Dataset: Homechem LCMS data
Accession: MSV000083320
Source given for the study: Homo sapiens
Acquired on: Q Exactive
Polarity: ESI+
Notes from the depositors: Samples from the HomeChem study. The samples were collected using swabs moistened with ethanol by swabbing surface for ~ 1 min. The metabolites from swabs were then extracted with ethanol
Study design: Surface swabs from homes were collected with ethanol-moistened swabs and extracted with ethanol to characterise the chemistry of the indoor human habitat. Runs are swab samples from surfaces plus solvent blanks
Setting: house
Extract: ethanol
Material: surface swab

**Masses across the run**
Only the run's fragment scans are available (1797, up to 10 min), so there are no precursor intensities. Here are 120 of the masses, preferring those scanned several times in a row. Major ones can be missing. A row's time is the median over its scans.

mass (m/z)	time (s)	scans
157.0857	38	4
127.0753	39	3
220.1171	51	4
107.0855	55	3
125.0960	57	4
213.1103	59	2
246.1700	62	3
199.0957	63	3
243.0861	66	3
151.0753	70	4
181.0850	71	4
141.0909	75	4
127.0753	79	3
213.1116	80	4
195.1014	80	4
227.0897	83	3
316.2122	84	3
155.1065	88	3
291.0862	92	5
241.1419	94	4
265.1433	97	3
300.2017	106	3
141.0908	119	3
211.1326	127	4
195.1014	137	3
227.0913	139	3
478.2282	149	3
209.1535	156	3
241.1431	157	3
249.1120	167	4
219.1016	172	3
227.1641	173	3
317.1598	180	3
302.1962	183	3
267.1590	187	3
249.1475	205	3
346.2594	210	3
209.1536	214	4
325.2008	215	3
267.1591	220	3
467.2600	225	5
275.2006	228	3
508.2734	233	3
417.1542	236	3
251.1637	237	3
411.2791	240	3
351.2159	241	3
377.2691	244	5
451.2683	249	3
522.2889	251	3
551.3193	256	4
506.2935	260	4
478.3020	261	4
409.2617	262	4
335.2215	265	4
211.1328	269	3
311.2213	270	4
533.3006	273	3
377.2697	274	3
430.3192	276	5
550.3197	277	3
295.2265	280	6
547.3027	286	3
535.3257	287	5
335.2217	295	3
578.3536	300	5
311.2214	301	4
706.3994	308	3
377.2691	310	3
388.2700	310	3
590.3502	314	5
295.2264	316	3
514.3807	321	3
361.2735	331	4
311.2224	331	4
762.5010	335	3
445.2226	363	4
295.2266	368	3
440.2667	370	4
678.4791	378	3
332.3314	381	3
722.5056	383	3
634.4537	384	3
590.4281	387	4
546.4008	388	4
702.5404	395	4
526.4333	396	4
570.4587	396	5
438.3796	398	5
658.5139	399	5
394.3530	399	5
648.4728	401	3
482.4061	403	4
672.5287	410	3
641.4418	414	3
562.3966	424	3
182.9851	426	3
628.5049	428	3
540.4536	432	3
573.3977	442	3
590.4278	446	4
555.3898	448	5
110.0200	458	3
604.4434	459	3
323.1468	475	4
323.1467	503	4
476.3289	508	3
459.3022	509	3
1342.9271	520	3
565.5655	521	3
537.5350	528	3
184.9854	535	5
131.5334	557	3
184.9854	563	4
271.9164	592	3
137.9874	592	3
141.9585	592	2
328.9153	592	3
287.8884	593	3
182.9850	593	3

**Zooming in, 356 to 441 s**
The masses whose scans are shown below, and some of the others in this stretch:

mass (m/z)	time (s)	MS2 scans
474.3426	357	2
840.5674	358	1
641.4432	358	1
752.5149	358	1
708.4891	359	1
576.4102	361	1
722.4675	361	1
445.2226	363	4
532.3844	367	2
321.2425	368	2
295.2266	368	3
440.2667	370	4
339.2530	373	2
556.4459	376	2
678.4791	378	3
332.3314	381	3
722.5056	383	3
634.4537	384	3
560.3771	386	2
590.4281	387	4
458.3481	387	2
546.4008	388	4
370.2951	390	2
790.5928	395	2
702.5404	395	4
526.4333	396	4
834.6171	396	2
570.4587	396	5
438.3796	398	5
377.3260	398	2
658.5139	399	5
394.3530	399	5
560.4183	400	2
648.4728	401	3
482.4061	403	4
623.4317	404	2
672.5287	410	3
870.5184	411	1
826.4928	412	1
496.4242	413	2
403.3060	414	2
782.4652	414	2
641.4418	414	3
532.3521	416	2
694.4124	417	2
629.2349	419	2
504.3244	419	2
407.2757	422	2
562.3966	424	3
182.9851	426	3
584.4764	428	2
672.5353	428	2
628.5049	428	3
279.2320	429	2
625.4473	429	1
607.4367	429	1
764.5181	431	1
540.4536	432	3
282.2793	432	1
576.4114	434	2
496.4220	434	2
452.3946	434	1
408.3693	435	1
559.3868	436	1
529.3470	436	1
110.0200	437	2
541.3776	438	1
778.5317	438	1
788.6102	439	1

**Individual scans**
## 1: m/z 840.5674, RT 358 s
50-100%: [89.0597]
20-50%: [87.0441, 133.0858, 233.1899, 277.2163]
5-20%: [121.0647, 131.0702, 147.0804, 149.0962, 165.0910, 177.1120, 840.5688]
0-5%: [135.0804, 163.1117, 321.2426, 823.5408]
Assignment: Likely formula C42H78O15 ([M+NH4]+, ion C42H82NO15+). Confidence 0.73.
Assigned peaks:
- 87.0441: C4H7O2+
- 89.0597: C4H9O2+
- 121.0647: C8H9O+
- 131.0702: C6H11O3+
- 133.0858: C6H13O3+
- 147.0804: C10H11O+
- 149.0962: C10H13O+
- 163.1117: C11H15O+
- 165.0910: C10H13O2+
- 177.1120: C8H17O4+
- 233.1899: C16H25O+
- 277.2163: C18H29O2+
- 321.2426: C20H33O3+
- 823.5408: C42H79O15+ (loss of NH3)
- 840.5688: precursor

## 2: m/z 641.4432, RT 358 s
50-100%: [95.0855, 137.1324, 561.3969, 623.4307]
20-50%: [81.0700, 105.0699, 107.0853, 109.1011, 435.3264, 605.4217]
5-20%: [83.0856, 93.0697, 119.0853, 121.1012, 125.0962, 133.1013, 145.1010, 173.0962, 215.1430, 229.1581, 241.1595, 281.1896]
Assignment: Tentative composition C39H61O7+. Another ion of the same compound would help confirm this. Confidence 0.75.
Assigned peaks:
- 81.0700: C6H9+
- 83.0856: C6H11+
- 93.0697: C7H9+
- 95.0855: C7H11+
- 105.0699: C8H9+
- 107.0853: C8H11+
- 109.1011: C8H13+
- 119.0853: C9H11+
- 133.1013: C10H13+
- 137.1324: C10H17+
- 145.1010: C11H13+
- 173.0962: C12H13O+
- 215.1430: C15H19O+
- 229.1581: C16H21O+
- 241.1595: C17H21O+
- 281.1896: C20H25O+
- 435.3264: C30H43O2+
- 605.4217: C39H57O5+ (loss of 2 H2O)
- 623.4307: C39H59O6+ (loss of H2O)

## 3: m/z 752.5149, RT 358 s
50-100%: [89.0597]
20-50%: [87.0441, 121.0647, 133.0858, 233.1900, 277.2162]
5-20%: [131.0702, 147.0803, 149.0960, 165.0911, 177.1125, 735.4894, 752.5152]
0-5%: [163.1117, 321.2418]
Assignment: [M+NH4]+ of C38H70O13; best candidate, uncertain: CC(C)(C)CC(C)(C)c1ccc(OCCOCCOCCOCCOCCOCCOCCOCCOCCOCCOCCOCCO)cc1. Confidence 0.59. Class: Benzene and substituted derivatives.
Candidates for C38H70O13 [M+NH4]+, with the chance of each:
- CC(C)(C)CC(C)(C)c1ccc(OCCOCCOCCOCCOCCOCCOCCOCCOCCOCCOCCOCCO)cc1: 0.59
- CCCCCCCCc1ccc(OCCOCCOCCOCCOCCOCCOCCOCCOCCOCCOCCOCCO)cc1: 0.08
- other: 0.33
Assigned peaks:
- 87.0441: C4H7O2+
- 89.0597: C4H9O2+
- 121.0647: C8H9O+
- 131.0702: C6H11O3+
- 133.0858: C6H13O3+
- 147.0803: C10H11O+
- 149.0960: C10H13O+
- 163.1117: C11H15O+
- 165.0911: C10H13O2+
- 177.1125: C8H17O4+
- 233.1900: C16H25O+
- 277.2162: C18H29O2+
- 321.2418: C20H33O3+
- 735.4894: C38H71O13+ (loss of NH3)
- 752.5152: precursor

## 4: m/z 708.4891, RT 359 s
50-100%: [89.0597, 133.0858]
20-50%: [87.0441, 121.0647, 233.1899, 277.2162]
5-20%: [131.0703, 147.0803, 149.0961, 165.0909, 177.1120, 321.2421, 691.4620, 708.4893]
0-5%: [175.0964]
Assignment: [M+NH4]+ of C36H66O12; best candidate, uncertain: Octoxynol-11, CC(C)(C)CC(C)(C)c1ccc(OCCOCCOCCOCCOCCOCCOCCOCCOCCOCCOCCO)cc1. Confidence 0.58.
Candidates for C36H66O12 [M+NH4]+, with the chance of each:
- Octoxynol-11, CC(C)(C)CC(C)(C)c1ccc(OCCOCCOCCOCCOCCOCCOCCOCCOCCOCCOCCO)cc1: 0.58
- CCCCCCCCc1ccc(OCCOCCOCCOCCOCCOCCOCCOCCOCCOCCOCCO)cc1: 0.08
- other: 0.34
Assigned peaks:
- 87.0441: C4H7O2+
- 89.0597: C4H9O2+
- 121.0647: C8H9O+
- 131.0703: C6H11O3+
- 133.0858: C6H13O3+
- 147.0803: C10H11O+
- 149.0961: C10H13O+
- 165.0909: C10H13O2+
- 175.0964: C8H15O4+
- 177.1120: C8H17O4+
- 233.1899: C16H25O+
- 277.2162: C18H29O2+
- 321.2421: C20H33O3+
- 691.4620: C36H67O12+ (loss of NH3)
- 708.4893: precursor

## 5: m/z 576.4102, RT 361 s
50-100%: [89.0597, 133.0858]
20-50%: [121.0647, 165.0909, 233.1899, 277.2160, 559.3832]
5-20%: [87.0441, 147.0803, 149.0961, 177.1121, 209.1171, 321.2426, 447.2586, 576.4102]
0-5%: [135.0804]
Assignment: [M+NH4]+ of C30H54O9; best candidate, uncertain: Anapoe-X-114, CC(C)(C)CC(C)(C)c1ccc(OCCOCCOCCOCCOCCOCCOCCOCCO)cc1. Confidence 0.53.
Candidates for C30H54O9 [M+NH4]+, with the chance of each:
- Anapoe-X-114, CC(C)(C)CC(C)(C)c1ccc(OCCOCCOCCOCCOCCOCCOCCOCCO)cc1: 0.53
- CCCCCCCCc1ccc(OCCOCCOCCOCCOCCOCCOCCOCCO)cc1: 0.11
- other: 0.36
Assigned peaks:
- 87.0441: C4H7O2+
- 89.0597: C4H9O2+
- 121.0647: C8H9O+
- 133.0858: C6H13O3+
- 147.0803: C10H11O+
- 149.0961: C10H13O+
- 165.0909: C10H13O2+
- 177.1121: C8H17O4+
- 209.1171: C12H17O3+
- 233.1899: C16H25O+
- 277.2160: C18H29O2+
- 447.2586: C22H39O9+ (loss of C8H19N)
- 559.3832: C30H55O9+ (loss of NH3)
- 576.4102: precursor

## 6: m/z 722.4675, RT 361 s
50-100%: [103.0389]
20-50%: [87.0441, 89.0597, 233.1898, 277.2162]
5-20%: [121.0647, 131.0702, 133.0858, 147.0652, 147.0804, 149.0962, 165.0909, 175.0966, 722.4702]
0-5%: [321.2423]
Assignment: [M+NH4]+ of C36H64O13; best candidate, uncertain: CC(C)(C)CC(C)(C)c1ccc(OCCOCCOCCOCCOCCOCCOCCOCCOCCOCCOCC(=O)O)cc1. Confidence 0.51.
Candidates for C36H64O13 [M+NH4]+, with the chance of each:
- CC(C)(C)CC(C)(C)c1ccc(OCCOCCOCCOCCOCCOCCOCCOCCOCCOCCOCC(=O)O)cc1: 0.51
- CCCCCCCCc1ccc(OCCOCCOCCOCCOCCOCCOCCOCCOCCOCCOCC(=O)O)cc1: 0.14
- other: 0.35
Assigned peaks:
- 87.0441: C4H7O2+
- 89.0597: C4H9O2+
- 103.0389: C4H7O3+
- 121.0647: C8H9O+
- 131.0702: C6H11O3+
- 133.0858: C6H13O3+
- 147.0652: C6H11O4+
- 147.0804: C10H11O+
- 149.0962: C10H13O+
- 165.0909: C10H13O2+
- 175.0966: C8H15O4+
- 233.1898: C16H25O+
- 277.2162: C18H29O2+
- 321.2423: C20H33O3+
- 722.4702: precursor

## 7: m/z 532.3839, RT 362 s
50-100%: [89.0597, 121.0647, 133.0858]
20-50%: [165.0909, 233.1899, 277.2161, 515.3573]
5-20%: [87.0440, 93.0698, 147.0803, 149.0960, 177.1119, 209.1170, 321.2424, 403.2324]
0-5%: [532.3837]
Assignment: Likely CC(C)(C)CC(C)(C)c1ccc(OCCOCCOCCOCCOCCOCCOCCO)cc1 (C28H50O8, [M+NH4]+). Confidence 0.78. Class: Benzene and substituted derivatives.
Candidates for C28H50O8 [M+NH4]+, with the chance of each:
- CC(C)(C)CC(C)(C)c1ccc(OCCOCCOCCOCCOCCOCCOCCO)cc1: 0.78
- other: 0.22
Assigned peaks:
- 87.0440: C4H7O2+
- 93.0698: C7H9+
- 121.0647: C8H9O+
- 147.0803: C10H11O+
- 149.0960: C10H13O+
- 165.0909: C10H13O2+
- 209.1170: C12H17O3+
- 233.1899: C16H25O+ (*CCOc1ccc(C(C)(C)CC(C)(C)C)cc1)
- 277.2161: C18H29O2+ (*CCOCCOc1ccc(C(C)(C)CC(C)(C)C)cc1)
- 403.2324: C20H35O8+ (*c1ccc(OCCOCCOCCOCCOCCOCCOCCO)cc1)
- 515.3573: C28H51O8+ (loss of NH3)
- 532.3837: precursor

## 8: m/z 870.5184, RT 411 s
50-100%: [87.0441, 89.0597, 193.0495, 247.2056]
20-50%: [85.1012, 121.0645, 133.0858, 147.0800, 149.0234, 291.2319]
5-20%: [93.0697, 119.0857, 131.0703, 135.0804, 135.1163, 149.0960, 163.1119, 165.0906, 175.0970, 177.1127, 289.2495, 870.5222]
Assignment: Small ions: 163.1119 C11H15O+, 149.0960 C10H13O+, 135.1163 C10H15+, 133.0858 C6H13O3+, 131.0703 C6H11O3+, 119.0857 C9H11+, 93.0697 C7H9+, 89.0597 C4H9O2+, 87.0441 C4H7O2+, 85.1012 C6H13+. Formula: undetermined. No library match.

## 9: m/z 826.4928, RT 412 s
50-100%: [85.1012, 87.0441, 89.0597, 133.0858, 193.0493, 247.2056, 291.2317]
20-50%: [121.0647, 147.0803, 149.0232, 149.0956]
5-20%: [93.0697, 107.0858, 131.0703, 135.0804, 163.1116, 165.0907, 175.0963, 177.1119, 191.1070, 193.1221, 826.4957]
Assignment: Small ions: 163.1116 C11H15O+, 133.0858 C6H13O3+, 131.0703 C6H11O3+, 121.0647 C8H9O+, 107.0858 C8H11+, 93.0697 C7H9+, 89.0597 C4H9O2+, 87.0441 C4H7O2+, 85.1012 C6H13+. Formula: undetermined. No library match.

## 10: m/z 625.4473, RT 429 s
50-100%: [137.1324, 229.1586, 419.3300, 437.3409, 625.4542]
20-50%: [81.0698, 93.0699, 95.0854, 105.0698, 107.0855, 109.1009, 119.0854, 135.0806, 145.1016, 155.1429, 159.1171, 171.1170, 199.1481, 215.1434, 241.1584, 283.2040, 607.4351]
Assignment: Precursor loses H2O to 607.4351. Ranked ion formulas (unconfirmed): C39H61O6+ 0.89. If right, neutral C39H60O6, [M+H]+. Assuming C39H61O6+: assigned product ions: 607.4351 C39H59O5+, 437.3409 C30H45O2+, 419.3300 C30H43O+, 241.1584 C17H21O+, 229.1586 C16H21O+, 215.1434 C15H19O+, 199.1481 C15H19+, 171.1170 C13H15+, 159.1171 C12H15+, 155.1429 C10H19O+, 145.1016 C11H13+, 137.1324 C10H17+, 119.0854 C9H11+, 109.1009 C8H13+, 107.0855 C8H11+, 105.0698 C8H9+, 95.0854 C7H11+, 93.0699 C7H9+, 81.0698 C6H9+. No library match.

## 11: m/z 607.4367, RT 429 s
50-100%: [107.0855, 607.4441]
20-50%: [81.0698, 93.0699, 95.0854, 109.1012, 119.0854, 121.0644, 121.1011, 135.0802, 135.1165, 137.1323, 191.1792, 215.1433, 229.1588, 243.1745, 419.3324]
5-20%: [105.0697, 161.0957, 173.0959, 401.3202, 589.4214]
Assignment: Ranked ion formulas (unconfirmed): C39H59O5+ 0.61. If right, neutral C39H58O5, [M+H]+. Assuming C39H59O5+: assigned product ions: 419.3324 C30H43O+, 401.3202 C30H41+, 243.1745 C17H23O+, 229.1588 C16H21O+, 215.1433 C15H19O+, 191.1792 C14H23+, 173.0959 C12H13O+, 161.0957 C11H13O+, 137.1323 C10H17+, 135.1165 C10H15+, 121.0644 C8H9O+, 119.0854 C9H11+, 109.1012 C8H13+, 107.0855 C8H11+, 105.0697 C8H9+, 95.0854 C7H11+, 93.0699 C7H9+, 81.0698 C6H9+. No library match.

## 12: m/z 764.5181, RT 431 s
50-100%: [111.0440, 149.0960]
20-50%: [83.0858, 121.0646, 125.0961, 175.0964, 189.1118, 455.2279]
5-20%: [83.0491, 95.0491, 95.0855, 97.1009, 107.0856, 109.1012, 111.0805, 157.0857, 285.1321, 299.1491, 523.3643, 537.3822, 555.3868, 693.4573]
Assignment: Small ions: 157.0857 C8H13O3+, 149.0960 C10H13O+, 121.0646 C8H9O+, 111.0805 C7H11O+, 111.0440 C6H7O2+, 109.1012 C8H13+, 107.0856 C8H11+, 97.1009 C7H13+, 95.0855 C7H11+, 95.0491 C6H7O+, 83.0858 C6H11+, 83.0491 C5H7O+. Formula: undetermined. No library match.

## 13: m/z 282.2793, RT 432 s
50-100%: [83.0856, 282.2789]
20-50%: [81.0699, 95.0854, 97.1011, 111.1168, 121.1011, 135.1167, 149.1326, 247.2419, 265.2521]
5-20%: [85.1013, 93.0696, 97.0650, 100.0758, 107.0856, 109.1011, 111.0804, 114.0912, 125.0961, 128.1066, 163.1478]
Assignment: Tentatively the lipid FA 18:1 amide (C18H35NO, [M+H]+). Confidence 0.52.
Assigned peaks:
- 81.0699: C6H9+
- 83.0856: C6H11+ (loss of C12H25NO)
- 85.1013: C6H13+ (loss of C12H23NO)
- 93.0696: C7H9+
- 95.0854: C7H11+ (loss of C11H25NO)
- 97.0650: C6H9O+ (loss of C12H27N)
- 97.1011: C7H13+ (loss of C11H23NO)
- 100.0758: C5H10NO+ (loss of C13H26)
- 107.0856: C8H11+
- 109.1011: C8H13+ (loss of C10H23NO)
- 111.0804: C7H11O+ (loss of C11H25N)
- 111.1168: C8H15+ (loss of C10H21NO)
- 114.0912: C6H12NO+ (loss of C12H24)
- 128.1066: C7H14NO+ (loss of C11H22)
- 135.1167: C10H15+
- 149.1326: C11H17+
- 247.2419: C18H31+ (loss of H2O + NH3)
- 265.2521: C18H33O+ (loss of NH3)
- 282.2789: precursor

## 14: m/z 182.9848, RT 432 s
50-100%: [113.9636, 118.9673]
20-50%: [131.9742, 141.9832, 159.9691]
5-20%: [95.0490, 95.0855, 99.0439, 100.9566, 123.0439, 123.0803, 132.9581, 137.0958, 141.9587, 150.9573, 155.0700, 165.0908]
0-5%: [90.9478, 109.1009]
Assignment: Likely inorganic or metal-containing ion. Confidence 0.80.

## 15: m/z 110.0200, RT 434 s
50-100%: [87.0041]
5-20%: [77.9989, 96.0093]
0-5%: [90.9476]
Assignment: Likely inorganic or metal-containing ion. A better scan would help confirm this. Confidence 0.90.

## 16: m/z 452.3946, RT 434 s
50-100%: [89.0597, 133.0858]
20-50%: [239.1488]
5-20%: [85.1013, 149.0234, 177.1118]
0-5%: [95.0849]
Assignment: Likely CCCCCCCCCCCCCCOCCOCCOCCOCCOCCO or a close isomer (C24H50O6, [M+NH4]+). Confidence 0.74. Class: Organooxygen compounds.
Assigned peaks:
- 85.1013: C6H13+
- 95.0849: C7H11+
- 239.1488: C10H23O6+

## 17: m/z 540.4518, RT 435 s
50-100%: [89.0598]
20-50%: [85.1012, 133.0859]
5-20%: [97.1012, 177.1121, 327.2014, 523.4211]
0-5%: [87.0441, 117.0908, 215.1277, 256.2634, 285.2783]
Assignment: Small ions: 133.0859 C6H13O3+, 97.1012 C7H13+, 89.0598 C4H9O2+, 85.1012 C6H13+. Formula: undetermined. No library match.

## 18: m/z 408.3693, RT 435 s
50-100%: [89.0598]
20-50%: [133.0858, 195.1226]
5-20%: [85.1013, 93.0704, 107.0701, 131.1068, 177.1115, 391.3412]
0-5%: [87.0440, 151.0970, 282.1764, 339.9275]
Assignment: [M+NH4]+ of C22H46O5; a weak lead is 2-[2-[2-(2-tetradecoxyethoxy)ethoxy]ethoxy]ethanol, CCCCCCCCCCCCCCOCCOCCOCCOCCO or something close to it. Confidence 0.63. Class: Organooxygen compounds.
Assigned peaks:
- 85.1013: C6H13+
- 87.0440: C4H7O2+
- 93.0704: C7H9+
- 107.0701: C4H11O3+
- 131.1068: C7H15O2+
- 151.0970: C6H15O4+
- 195.1226: C8H19O5+
- 391.3412: C22H47O5+ (loss of NH3)

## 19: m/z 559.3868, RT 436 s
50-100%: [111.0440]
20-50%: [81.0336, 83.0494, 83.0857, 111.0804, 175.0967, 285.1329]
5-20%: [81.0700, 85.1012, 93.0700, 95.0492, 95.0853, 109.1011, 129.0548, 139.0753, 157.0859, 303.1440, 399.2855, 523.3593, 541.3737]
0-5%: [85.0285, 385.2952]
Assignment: Likely formula C30H54O9 ([M+H]+, ion C30H55O9+). Confidence 0.79.
Assigned peaks:
- 81.0336: C5H5O+
- 81.0700: C6H9+
- 83.0494: C5H7O+
- 83.0857: C6H11+
- 85.0285: C4H5O2+
- 85.1012: C6H13+
- 93.0700: C7H9+
- 95.0492: C6H7O+
- 95.0853: C7H11+
- 109.1011: C8H13+
- 111.0440: C6H7O2+
- 111.0804: C7H11O+
- 129.0548: C6H9O3+
- 139.0753: C8H11O2+
- 157.0859: C8H13O3+
- 175.0967: C8H15O4+
- 285.1329: C14H21O6+
- 303.1440: C14H23O7+
- 385.2952: C22H41O5+ (loss of C8H14O4)
- 541.3737: C30H53O8+ (loss of H2O)

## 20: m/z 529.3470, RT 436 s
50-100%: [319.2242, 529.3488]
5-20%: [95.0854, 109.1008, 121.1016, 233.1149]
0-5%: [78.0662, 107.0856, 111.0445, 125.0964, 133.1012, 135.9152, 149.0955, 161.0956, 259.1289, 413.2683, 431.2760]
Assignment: Tentative composition C30H50NaO6+. A better scan would help confirm this. Confidence 0.70.
Assigned peaks:
- 95.0854: C7H11+
- 107.0856: C8H11+
- 109.1008: C8H13+
- 111.0445: C6H7O2+
- 133.1012: C10H13+
- 149.0955: C10H13O+
- 161.0956: C11H13O+
- 233.1149: C12H18NaO3+
- 319.2242: C18H32NaO3+
- 431.2760: C24H40NaO5+ (loss of C6H10O)
- 529.3488: precursor

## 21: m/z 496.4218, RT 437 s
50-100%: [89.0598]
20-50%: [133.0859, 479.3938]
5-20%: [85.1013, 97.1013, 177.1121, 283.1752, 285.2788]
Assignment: [M+NH4]+ of C26H54O7; a weak lead is 3,6,9,12,15,18-Hexaoxadotriacontan-1-ol, CCCCCCCCCCCCCCOCCOCCOCCOCCOCCOCCO or something close to it. Confidence 0.59. Class: Organooxygen compounds.
Assigned peaks:
- 85.1013: C6H13+
- 97.1013: C7H13+
- 283.1752: C12H27O7+
- 479.3938: C26H55O7+ (loss of NH3)

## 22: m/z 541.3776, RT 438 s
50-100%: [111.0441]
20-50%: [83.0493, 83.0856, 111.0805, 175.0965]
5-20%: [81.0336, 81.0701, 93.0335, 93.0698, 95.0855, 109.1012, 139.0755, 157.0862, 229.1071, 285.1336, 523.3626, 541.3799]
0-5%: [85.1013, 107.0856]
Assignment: Comes out with scan 19, and the two masses fit one molecule, C30H54O9, as [M+H]+ there and [M+H-H2O]+ here. Without that clue: Small ions: 157.0862 C8H13O3+, 111.0805 C7H11O+, 111.0441 C6H7O2+, 109.1012 C8H13+, 95.0855 C7H11+, 93.0698 C7H9+, 93.0335 C6H5O+, 83.0856 C6H11+, 83.0493 C5H7O+, 81.0701 C6H9+, 81.0336 C5H5O+. Ranked ion formulas (unconfirmed): C27H59O6P2+ 0.12. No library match.

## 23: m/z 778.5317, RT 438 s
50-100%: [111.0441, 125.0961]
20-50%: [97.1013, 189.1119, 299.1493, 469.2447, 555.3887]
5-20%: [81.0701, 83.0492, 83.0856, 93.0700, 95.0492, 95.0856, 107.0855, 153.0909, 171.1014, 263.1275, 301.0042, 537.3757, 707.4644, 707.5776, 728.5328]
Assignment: Likely formula C40H72O13 ([M+NH4]+, ion C40H76NO13+). Confidence 0.80.
Assigned peaks:
- 81.0701: C6H9+
- 83.0492: C5H7O+
- 83.0856: C6H11+
- 93.0700: C7H9+
- 95.0492: C6H7O+
- 95.0856: C7H11+
- 97.1013: C7H13+
- 107.0855: C8H11+
- 111.0441: C6H7O2+
- 153.0909: C9H13O2+
- 171.1014: C9H15O3+
- 189.1119: C9H17O4+
- 263.1275: C15H19O4+
- 299.1493: C15H23O6+
- 555.3887: C31H55O8+

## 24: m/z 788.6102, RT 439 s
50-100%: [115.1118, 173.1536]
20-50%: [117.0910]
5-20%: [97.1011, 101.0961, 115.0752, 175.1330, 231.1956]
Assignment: Likely formula C40H82O13 ([M+NH4]+, ion C40H86NO13+). Confidence 0.88. Class: Organooxygen compounds.
Candidates for C40H82O13 [M+NH4]+, with the chance of each:
- CCCCOCC(C)OCC(C)OCC(C)OCC(C)OCC(C)OCC(C)OCC(C)OCC(C)OCC(C)OCC(C)OCC(C)OCC(C)O: 0.49
- CCCCOC(C)COC(C)COC(C)COC(C)COC(C)COC(C)COC(C)COC(C)COC(C)COC(C)COC(C)COC(C)CO: 0.15
- other: 0.36
Assigned peaks:
- 97.1011: C7H13+
- 101.0961: C6H13O+
- 115.0752: C6H11O2+
- 115.1118: C7H15O+
- 117.0910: C6H13O2+
- 173.1536: C10H21O2+
- 175.1330: C9H19O3+
- 231.1956: C13H27O3+

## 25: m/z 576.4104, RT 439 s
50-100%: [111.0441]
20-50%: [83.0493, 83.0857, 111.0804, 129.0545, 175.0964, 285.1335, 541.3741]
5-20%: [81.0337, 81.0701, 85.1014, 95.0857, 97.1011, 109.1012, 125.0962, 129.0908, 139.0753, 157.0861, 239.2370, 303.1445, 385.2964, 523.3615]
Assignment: Elutes with scan 19, and together they fit one molecule, C30H54O9, as [M+H]+ there and [M+NH4]+ here. [M+NH4]+ of C30H54O9; a weak lead is CCCCCCCCCCCCCCCCCC(=O)OC(CO)C1OCC(O)C1OC(=O)CCCCC(=O)O or something close to it. Confidence 0.50.
Assigned peaks:
- 81.0337: C5H5O+
- 81.0701: C6H9+
- 83.0493: C5H7O+
- 83.0857: C6H11+
- 85.1014: C6H13+
- 95.0857: C7H11+
- 97.1011: C7H13+
- 109.1012: C8H13+
- 111.0441: C6H7O2+
- 111.0804: C7H11O+
- 129.0545: C6H9O3+
- 129.0908: C7H13O2+
- 139.0753: C8H11O2+
- 157.0861: C8H13O3+
- 175.0964: C8H15O4+
- 239.2370: C16H31O+
- 285.1335: C14H21O6+
- 303.1445: C14H23O7+
- 385.2964: C22H41O5+ (loss of C8H17NO4)
- 523.3615: C30H51O7+ (loss of 2 H2O + NH3)
- 541.3741: C30H53O8+ (loss of H2O + NH3)

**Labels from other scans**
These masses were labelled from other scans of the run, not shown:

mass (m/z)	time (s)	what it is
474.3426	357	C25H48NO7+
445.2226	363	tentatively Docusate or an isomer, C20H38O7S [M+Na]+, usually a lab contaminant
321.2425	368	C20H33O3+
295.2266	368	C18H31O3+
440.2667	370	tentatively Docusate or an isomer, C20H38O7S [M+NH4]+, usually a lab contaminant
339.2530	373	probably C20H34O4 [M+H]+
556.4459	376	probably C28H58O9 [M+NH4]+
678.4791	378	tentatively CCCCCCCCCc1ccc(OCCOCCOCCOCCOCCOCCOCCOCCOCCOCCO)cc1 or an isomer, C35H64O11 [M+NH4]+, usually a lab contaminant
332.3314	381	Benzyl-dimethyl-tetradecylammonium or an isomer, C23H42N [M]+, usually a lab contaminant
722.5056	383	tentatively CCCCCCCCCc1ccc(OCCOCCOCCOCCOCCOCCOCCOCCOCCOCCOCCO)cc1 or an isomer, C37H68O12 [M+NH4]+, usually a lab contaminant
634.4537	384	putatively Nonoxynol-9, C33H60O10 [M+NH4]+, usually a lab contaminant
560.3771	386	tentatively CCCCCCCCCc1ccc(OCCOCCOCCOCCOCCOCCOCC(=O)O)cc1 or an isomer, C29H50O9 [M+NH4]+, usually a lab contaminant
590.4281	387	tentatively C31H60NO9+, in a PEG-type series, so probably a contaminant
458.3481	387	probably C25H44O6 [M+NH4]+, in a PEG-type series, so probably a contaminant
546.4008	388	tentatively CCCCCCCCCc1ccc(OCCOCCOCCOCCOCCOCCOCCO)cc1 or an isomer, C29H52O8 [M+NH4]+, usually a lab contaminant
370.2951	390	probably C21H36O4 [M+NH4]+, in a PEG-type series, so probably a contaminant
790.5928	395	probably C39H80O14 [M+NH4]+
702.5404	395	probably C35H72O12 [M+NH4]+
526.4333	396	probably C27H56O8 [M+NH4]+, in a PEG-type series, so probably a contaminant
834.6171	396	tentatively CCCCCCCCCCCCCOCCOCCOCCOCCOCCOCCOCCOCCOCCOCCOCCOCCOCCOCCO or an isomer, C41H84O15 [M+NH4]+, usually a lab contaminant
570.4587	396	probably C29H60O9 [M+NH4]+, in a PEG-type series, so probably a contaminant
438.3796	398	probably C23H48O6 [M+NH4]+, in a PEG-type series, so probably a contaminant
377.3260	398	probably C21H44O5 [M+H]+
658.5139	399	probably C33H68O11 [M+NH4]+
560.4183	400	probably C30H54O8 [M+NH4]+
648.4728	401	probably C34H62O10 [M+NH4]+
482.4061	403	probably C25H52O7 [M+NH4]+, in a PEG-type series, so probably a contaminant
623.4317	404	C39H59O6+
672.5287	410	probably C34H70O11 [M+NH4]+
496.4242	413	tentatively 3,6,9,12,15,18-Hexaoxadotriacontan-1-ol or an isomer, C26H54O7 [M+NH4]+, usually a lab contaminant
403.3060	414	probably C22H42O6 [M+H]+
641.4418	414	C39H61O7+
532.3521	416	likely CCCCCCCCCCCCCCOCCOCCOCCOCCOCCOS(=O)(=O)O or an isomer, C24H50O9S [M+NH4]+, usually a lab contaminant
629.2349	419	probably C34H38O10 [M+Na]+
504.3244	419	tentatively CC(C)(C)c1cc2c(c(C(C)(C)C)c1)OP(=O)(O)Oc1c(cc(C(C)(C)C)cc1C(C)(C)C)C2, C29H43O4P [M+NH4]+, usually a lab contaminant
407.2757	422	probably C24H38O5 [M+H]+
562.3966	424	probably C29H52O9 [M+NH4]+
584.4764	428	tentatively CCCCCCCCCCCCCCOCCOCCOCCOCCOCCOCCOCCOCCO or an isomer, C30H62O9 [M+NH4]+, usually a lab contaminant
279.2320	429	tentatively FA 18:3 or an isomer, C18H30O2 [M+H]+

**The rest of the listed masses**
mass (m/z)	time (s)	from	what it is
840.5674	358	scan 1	probably C42H78O15 [M+NH4]+, in a PEG-type series, so probably a contaminant
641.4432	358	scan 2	tentatively C39H61O7+
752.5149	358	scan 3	tentatively CC(C)(C)CC(C)(C)c1ccc(OCCOCCOCCOCCOCCOCCOCCOCCOCCOCCOCCOCCO)cc1, C38H70O13 [M+NH4]+, usually a lab contaminant
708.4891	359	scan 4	tentatively Octoxynol-11, C36H66O12 [M+NH4]+, usually a lab contaminant
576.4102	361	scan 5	tentatively Anapoe-X-114, C30H54O9 [M+NH4]+, usually a lab contaminant
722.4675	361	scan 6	tentatively CC(C)(C)CC(C)(C)c1ccc(OCCOCCOCCOCCOCCOCCOCCOCCOCCOCCOCC(=O)O)cc1, C36H64O13 [M+NH4]+, usually a lab contaminant
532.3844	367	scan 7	likely CC(C)(C)CC(C)(C)c1ccc(OCCOCCOCCOCCOCCOCCOCCO)cc1, C28H50O8 [M+NH4]+, usually a lab contaminant
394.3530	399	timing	probably [M+NH4]+ of the molecule that gives 377.3260 (C21H44O5)
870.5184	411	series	probably an ethoxylated polymer, one of a series with steps of C2H4O
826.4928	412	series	probably an ethoxylated polymer, one of a series with steps of C2H4O
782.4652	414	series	probably an ethoxylated polymer, one of a series with steps of C2H4O
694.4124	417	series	probably an ethoxylated polymer, one of a series with steps of C2H4O
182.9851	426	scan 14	probably an inorganic or metal-containing ion
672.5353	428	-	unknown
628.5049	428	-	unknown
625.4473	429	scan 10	unknown
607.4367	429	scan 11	unknown
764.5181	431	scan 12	unknown
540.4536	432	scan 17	unknown
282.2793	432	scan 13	tentatively FA 18:1 amide, C18H35NO [M+H]+, usually a lab contaminant
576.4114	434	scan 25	tentatively CCCCCCCCCCCCCCCCCC(=O)OC(CO)C1OCC(O)C1OC(=O)CCCCC(=O)O or an isomer, C30H54O9 [M+NH4]+
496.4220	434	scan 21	tentatively 3,6,9,12,15,18-Hexaoxadotriacontan-1-ol or an isomer, C26H54O7 [M+NH4]+, usually a lab contaminant
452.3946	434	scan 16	likely CCCCCCCCCCCCCCOCCOCCOCCOCCOCCO or an isomer, C24H50O6 [M+NH4]+, usually a lab contaminant
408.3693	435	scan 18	tentatively 2-[2-[2-(2-tetradecoxyethoxy)ethoxy]ethoxy]ethanol or an isomer, C22H46O5 [M+NH4]+, usually a lab contaminant
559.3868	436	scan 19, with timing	probably [M+H]+ of the molecule that gives 576.4114 (C30H54O9)
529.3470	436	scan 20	tentatively C30H50NaO6+
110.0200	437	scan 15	probably an inorganic or metal-containing ion
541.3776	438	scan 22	unknown
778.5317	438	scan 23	probably C40H72O13 [M+NH4]+
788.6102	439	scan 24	probably C40H82O13 [M+NH4]+

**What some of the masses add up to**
- At 398 s, 2 masses probably come from one molecule, C21H44O5: 377.3260 [M+H]+ and 394.3530 [M+NH4]+.
- At 434 s, 2 masses probably come from one molecule, tentatively CCCCCCCCCCCCCCCCCC(=O)OC(CO)C1OCC(O)C1OC(=O)CCCCC(=O)O or an isomer (C30H54O9): 576.4114 [M+NH4]+ and 559.3868 [M+H]+.